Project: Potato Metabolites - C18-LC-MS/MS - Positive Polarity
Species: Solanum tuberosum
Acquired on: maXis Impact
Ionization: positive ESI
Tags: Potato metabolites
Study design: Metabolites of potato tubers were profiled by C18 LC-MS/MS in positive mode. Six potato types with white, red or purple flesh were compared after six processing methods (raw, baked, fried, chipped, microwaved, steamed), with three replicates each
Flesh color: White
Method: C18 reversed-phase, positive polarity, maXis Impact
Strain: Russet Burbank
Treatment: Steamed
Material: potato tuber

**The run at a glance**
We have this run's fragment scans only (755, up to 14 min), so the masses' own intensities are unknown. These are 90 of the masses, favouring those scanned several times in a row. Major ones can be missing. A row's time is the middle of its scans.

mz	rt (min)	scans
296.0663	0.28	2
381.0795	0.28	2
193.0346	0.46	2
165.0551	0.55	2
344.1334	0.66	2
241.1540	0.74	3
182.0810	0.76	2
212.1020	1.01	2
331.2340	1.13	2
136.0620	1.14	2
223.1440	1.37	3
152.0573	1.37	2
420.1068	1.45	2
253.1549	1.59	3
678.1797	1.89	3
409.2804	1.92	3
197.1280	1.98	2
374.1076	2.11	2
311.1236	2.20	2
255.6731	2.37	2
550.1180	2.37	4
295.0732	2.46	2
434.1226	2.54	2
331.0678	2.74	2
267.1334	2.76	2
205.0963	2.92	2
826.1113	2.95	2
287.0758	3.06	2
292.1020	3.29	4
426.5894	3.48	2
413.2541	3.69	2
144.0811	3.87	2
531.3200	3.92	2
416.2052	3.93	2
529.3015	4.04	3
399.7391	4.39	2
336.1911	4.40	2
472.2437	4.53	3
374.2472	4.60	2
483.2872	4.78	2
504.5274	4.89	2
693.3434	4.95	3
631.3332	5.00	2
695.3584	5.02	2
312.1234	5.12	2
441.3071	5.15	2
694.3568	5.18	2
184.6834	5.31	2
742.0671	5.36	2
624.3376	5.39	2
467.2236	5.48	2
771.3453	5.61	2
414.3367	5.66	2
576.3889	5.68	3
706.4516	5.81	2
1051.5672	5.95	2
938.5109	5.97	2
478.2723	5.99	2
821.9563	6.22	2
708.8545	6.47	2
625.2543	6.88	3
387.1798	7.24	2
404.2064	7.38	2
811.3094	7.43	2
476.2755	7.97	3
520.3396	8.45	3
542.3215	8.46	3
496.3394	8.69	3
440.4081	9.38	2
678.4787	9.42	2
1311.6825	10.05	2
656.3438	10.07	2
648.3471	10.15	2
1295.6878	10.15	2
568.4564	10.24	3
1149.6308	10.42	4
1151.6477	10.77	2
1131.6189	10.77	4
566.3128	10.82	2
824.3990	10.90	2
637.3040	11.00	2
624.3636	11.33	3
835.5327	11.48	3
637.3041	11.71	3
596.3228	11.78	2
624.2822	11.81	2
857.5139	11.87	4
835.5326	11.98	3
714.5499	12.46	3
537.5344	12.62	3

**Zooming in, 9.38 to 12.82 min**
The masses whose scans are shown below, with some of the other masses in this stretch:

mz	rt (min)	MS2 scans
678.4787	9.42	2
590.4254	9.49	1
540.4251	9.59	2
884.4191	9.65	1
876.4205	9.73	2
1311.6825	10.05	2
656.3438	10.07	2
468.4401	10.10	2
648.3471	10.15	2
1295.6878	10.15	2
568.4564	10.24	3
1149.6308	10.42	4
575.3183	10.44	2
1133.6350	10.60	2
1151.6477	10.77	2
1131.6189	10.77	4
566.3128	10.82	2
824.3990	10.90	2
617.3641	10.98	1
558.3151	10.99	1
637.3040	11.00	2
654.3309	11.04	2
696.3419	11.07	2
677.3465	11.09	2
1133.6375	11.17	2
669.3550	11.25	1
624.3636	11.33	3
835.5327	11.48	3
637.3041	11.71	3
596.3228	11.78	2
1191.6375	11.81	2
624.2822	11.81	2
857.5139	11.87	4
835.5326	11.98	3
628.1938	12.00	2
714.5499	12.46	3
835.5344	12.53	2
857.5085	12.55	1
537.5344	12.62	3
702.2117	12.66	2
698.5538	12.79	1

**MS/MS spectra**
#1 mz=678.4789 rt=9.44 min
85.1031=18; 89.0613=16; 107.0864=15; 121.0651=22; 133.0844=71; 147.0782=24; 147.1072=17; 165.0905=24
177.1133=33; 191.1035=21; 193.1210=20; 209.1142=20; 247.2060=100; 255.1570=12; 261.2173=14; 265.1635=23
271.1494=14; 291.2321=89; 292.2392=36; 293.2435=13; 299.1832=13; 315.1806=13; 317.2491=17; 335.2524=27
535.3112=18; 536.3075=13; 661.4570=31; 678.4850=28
Tentative composition C35H68NO11+. A better scan would help confirm this.

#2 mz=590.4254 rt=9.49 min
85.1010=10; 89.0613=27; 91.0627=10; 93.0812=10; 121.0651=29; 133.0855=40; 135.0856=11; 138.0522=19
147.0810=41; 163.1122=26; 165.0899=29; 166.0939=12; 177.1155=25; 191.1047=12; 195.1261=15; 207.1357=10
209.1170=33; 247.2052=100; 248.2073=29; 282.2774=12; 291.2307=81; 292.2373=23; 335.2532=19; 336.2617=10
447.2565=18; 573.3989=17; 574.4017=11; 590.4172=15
The ion is C31H60NO9+.

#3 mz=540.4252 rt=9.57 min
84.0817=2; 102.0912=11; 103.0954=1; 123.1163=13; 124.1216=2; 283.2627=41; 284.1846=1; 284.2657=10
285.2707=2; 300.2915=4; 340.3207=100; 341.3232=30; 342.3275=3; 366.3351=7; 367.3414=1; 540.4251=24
C31H58NO6+; most likely C31H57NO6 as [M+H]+. No structure assigned.
Possible structures for C31H57NO6 [M+H]+ (probability):
  CCCCCCCCCCCCCCCC(=O)OCCN1C(C)(C)CC(OC(=O)CCC(=O)O)CC1(C)C (in silico) (23%)
  none of these (77%)

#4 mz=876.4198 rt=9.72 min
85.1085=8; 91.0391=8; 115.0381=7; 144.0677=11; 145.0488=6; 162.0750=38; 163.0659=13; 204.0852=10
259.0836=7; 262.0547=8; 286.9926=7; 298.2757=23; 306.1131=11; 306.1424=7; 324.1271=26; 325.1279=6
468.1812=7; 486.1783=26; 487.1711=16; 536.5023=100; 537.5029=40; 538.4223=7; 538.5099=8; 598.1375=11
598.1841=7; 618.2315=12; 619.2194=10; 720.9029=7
Low-mass fragments fit 115.0381 C5H7O3+, 91.0391 C3H7O3+.

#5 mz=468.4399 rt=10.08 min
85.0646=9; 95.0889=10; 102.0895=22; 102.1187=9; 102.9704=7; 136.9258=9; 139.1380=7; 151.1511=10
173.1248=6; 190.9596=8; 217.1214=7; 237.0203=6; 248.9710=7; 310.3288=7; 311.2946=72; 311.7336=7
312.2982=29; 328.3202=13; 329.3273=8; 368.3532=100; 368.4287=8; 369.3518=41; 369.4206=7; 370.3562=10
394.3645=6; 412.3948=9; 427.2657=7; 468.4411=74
[M+H]+ of C29H57NO3; a weak lead is CCCCCCCCCCCCCCCCCC(=O)OCCN1C(C)(C)CC(O)CC1(C)C or something close to it. Class: Fatty Acyls.

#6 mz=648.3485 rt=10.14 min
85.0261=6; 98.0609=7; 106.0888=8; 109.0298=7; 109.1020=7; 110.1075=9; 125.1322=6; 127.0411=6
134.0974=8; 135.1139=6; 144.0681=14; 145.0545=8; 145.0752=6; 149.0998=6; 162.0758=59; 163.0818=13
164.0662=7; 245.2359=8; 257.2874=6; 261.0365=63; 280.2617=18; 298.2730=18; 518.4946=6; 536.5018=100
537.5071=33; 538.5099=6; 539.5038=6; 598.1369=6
Low-mass fragments fit 145.0752 C9H9N2+, 125.1322 C9H17+, 98.0609 C5H8NO+.

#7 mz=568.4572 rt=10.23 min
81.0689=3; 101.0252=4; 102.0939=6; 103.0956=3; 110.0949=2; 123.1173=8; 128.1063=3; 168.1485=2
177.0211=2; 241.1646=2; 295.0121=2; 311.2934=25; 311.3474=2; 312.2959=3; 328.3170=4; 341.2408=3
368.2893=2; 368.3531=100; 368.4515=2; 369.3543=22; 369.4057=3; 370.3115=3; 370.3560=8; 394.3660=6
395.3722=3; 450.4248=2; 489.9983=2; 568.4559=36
C33H62NO6+; most likely C33H61NO6 as [M+H]+. No structure assigned. A better scan would help confirm this.
Possible structures for C33H61NO6 [M+H]+ (probability):
  CCCCCCCCCCCCCCCCCC(=O)OCCN1C(C)(C)CC(OC(=O)CCC(=O)O)CC1(C)C (in silico) (15%)
  none of these (85%)

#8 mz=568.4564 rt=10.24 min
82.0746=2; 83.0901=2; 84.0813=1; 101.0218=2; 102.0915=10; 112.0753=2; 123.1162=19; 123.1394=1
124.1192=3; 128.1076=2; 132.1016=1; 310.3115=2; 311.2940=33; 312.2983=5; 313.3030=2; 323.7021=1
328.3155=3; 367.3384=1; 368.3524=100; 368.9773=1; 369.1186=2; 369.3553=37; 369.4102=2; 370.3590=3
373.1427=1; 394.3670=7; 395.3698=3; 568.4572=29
C33H62NO6+; most likely C33H61NO6 as [M+H]+. No structure assigned.
Possible structures for C33H61NO6 [M+H]+ (probability):
  CCCCCCCCCCCCCCCCCC(=O)OCCN1C(C)(C)CC(OC(=O)CCC(=O)O)CC1(C)C (in silico) (21%)
  none of these (79%)

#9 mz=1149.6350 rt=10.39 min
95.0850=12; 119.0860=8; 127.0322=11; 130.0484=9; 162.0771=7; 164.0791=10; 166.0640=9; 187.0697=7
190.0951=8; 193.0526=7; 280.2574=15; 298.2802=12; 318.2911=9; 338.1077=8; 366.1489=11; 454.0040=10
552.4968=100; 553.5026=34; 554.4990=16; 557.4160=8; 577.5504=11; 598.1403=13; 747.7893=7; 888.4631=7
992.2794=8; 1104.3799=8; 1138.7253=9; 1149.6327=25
Low-mass fragments fit 119.0860 C9H11+, 95.0850 C7H11+.

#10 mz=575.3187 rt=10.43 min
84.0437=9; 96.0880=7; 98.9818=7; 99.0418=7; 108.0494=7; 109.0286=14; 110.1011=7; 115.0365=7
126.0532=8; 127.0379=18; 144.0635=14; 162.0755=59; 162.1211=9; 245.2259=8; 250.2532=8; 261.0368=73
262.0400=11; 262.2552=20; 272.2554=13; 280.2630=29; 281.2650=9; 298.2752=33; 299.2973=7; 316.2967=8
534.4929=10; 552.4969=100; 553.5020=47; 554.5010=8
Low-mass fragments fit 109.0286 C6H5O2+, 84.0437 C4H6NO+.

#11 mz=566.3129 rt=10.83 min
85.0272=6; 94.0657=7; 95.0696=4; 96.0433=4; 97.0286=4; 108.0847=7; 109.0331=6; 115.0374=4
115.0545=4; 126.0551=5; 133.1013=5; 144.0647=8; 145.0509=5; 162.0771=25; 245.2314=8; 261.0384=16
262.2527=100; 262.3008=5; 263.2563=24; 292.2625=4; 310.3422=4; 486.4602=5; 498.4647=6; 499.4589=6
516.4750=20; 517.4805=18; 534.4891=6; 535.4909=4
Low-mass fragments fit 144.0647 C6H10NO3+, 94.0657 C6H8N+.

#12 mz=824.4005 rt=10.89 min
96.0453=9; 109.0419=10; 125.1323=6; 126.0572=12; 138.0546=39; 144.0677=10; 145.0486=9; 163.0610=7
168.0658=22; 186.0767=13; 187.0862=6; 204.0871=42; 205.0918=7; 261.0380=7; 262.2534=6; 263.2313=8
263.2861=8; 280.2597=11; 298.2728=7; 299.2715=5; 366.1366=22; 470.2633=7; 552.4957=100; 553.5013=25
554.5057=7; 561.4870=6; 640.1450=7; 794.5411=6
Low-mass fragments fit 168.0658 C8H10NO3+, 125.1323 C9H17+.

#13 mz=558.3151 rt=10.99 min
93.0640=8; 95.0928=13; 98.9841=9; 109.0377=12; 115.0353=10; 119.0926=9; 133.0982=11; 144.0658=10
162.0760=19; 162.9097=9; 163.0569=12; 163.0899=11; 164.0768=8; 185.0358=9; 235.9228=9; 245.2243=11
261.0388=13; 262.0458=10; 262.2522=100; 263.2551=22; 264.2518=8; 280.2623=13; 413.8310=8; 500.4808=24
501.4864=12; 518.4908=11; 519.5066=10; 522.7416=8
Low-mass fragments fit 144.0658 C6H10NO3+.

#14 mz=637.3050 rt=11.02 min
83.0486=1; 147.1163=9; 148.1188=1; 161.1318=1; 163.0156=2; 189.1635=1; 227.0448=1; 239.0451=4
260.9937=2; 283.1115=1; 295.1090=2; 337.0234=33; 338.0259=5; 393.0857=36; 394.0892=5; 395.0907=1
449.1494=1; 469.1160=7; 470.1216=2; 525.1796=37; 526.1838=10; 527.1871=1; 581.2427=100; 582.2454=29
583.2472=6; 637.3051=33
Neutral losses: C4H8 to 581.2427. Tentative composition C33H51O8P2+.
Possible structures for C33H50O8P2 [M+H]+ (probability):
  CC(C)(C)c1ccc(OP2(=O)OCC3(CO2)COP(=O)(Oc2ccc(C(C)(C)C)cc2C(C)(C)C)OC3)c(C(C)(C)C)c1 (47%)
  none of these (53%)

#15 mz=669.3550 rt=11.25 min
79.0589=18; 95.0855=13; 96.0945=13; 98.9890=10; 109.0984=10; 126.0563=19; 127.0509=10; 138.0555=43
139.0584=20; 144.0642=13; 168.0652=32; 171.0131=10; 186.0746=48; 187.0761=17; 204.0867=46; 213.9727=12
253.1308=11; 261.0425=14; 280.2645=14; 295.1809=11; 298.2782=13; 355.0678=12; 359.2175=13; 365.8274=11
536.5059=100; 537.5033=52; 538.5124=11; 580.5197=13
Low-mass fragments fit 138.0555 C7H8NO2+, 95.0855 C7H11+.

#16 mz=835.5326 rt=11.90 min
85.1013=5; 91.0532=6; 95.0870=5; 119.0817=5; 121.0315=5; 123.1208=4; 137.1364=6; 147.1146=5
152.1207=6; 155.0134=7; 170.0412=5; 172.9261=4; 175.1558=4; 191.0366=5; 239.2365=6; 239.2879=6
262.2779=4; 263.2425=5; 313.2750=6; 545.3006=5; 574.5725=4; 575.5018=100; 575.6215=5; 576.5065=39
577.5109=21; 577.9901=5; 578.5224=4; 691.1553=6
C43H80O13P+; most likely C43H79O13P as [M+H]+. No structure assigned.

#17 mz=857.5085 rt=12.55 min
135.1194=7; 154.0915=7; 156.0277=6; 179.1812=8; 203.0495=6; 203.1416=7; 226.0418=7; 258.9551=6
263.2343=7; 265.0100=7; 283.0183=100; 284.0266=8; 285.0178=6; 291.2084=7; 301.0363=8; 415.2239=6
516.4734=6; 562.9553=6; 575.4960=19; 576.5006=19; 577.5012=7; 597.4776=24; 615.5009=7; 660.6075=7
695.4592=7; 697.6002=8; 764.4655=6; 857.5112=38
Peaks explained: 283.0183 C6H13NaO9P+, 263.2343 C16H32NaO+, 203.1416 C12H20NaO+. C43H79NaO13P+; most likely C43H79O13P as [M+Na]+. No structure assigned. Class: Glycerophospholipids.

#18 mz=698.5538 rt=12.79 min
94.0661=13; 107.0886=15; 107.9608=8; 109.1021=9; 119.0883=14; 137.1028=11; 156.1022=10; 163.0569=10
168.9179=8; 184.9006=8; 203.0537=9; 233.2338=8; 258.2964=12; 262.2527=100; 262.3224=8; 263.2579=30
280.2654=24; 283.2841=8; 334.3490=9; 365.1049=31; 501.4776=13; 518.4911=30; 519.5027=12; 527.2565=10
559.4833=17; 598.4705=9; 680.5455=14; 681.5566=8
Neutral losses: H2O to 680.5455, C6H12O6 to 518.4911. C40H76NO8+; most likely C40H75NO8 as [M+H]+. No structure assigned.

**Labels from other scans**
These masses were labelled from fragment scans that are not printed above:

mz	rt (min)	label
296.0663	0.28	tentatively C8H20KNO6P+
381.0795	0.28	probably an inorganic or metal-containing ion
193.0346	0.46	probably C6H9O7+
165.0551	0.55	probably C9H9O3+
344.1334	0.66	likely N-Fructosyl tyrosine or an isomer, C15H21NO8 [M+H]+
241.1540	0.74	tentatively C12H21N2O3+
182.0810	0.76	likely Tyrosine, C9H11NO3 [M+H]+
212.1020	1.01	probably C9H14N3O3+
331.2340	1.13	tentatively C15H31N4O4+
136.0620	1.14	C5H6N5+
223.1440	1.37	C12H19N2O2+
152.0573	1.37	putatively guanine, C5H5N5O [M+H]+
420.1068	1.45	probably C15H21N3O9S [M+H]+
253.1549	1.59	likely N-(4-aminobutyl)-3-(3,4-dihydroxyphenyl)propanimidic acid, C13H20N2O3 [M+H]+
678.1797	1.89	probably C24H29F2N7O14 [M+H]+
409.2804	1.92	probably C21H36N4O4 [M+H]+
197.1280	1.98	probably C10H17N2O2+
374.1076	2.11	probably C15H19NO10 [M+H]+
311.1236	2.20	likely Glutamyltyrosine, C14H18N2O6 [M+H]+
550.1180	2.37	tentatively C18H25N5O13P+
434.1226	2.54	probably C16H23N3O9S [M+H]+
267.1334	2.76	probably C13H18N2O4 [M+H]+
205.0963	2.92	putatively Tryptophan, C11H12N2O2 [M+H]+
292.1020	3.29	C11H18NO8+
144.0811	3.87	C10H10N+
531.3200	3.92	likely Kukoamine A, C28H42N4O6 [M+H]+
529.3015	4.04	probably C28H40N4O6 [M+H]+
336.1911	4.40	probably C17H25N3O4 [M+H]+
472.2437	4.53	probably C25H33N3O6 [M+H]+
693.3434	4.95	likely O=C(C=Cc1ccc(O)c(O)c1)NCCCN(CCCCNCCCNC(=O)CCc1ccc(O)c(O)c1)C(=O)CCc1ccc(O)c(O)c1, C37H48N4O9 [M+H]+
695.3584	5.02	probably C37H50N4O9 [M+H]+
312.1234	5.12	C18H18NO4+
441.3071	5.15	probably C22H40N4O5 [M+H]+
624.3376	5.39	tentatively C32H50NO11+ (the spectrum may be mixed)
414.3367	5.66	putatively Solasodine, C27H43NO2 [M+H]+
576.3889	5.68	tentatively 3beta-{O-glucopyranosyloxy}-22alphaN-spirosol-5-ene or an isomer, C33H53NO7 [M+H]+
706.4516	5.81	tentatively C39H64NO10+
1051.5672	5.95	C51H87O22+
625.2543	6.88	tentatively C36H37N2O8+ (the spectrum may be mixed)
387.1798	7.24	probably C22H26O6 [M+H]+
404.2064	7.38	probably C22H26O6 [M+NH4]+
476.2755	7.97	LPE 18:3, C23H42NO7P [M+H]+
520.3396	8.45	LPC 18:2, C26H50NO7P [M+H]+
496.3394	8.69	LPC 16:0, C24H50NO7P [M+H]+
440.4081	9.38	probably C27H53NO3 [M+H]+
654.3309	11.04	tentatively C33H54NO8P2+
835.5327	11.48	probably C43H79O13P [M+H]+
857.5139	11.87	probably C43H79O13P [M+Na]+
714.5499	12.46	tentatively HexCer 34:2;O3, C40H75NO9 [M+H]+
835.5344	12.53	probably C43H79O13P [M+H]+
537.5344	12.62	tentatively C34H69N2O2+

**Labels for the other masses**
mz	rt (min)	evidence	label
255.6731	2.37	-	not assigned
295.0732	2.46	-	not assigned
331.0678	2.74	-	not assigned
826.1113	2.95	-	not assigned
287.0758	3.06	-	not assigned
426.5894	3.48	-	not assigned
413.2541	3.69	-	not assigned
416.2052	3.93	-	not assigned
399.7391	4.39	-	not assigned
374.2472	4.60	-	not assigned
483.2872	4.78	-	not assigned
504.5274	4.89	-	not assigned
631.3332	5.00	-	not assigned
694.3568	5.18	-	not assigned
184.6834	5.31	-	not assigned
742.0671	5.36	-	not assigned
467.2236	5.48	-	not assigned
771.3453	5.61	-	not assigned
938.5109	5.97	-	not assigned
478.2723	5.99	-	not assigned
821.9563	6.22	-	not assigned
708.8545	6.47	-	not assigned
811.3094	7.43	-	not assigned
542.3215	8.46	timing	probably [M+Na]+ of the molecule that gives 520.3396 (LPC 18:2)
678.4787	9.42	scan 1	tentatively C35H68NO11+, in a PEG-type series, so probably a contaminant
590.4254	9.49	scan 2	C31H60NO9+, in a PEG-type series, so probably a contaminant
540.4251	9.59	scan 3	probably C31H57NO6 [M+H]+
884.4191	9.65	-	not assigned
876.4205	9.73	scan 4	not assigned
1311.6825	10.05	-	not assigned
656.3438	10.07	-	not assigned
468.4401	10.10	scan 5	tentatively CCCCCCCCCCCCCCCCCC(=O)OCCN1C(C)(C)CC(O)CC1(C)C or an isomer, C29H57NO3 [M+H]+, usually a lab contaminant
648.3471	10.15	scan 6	not assigned
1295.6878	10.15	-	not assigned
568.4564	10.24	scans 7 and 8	probably C33H61NO6 [M+H]+
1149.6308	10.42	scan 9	not assigned
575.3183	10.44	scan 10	not assigned
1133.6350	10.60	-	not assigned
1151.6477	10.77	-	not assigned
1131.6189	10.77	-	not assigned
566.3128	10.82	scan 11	not assigned
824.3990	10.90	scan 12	not assigned
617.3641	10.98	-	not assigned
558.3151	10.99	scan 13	not assigned
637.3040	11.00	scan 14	tentatively C33H51O8P2+
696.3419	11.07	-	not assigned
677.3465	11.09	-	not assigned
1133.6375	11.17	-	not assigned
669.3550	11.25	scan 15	not assigned
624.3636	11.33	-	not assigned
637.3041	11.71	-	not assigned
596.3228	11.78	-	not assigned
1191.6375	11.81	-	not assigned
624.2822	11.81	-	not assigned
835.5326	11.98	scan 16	probably C43H79O13P [M+H]+
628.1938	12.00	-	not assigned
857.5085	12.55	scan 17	probably C43H79O13P [M+Na]+
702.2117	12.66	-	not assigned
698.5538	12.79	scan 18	probably C40H75NO8 [M+H]+

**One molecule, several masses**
- At 8.45 min, 2 masses probably come from one molecule, LPC 18:2 (C26H50NO7P): 520.3396 [M+H]+ and 542.3215 [M+Na]+.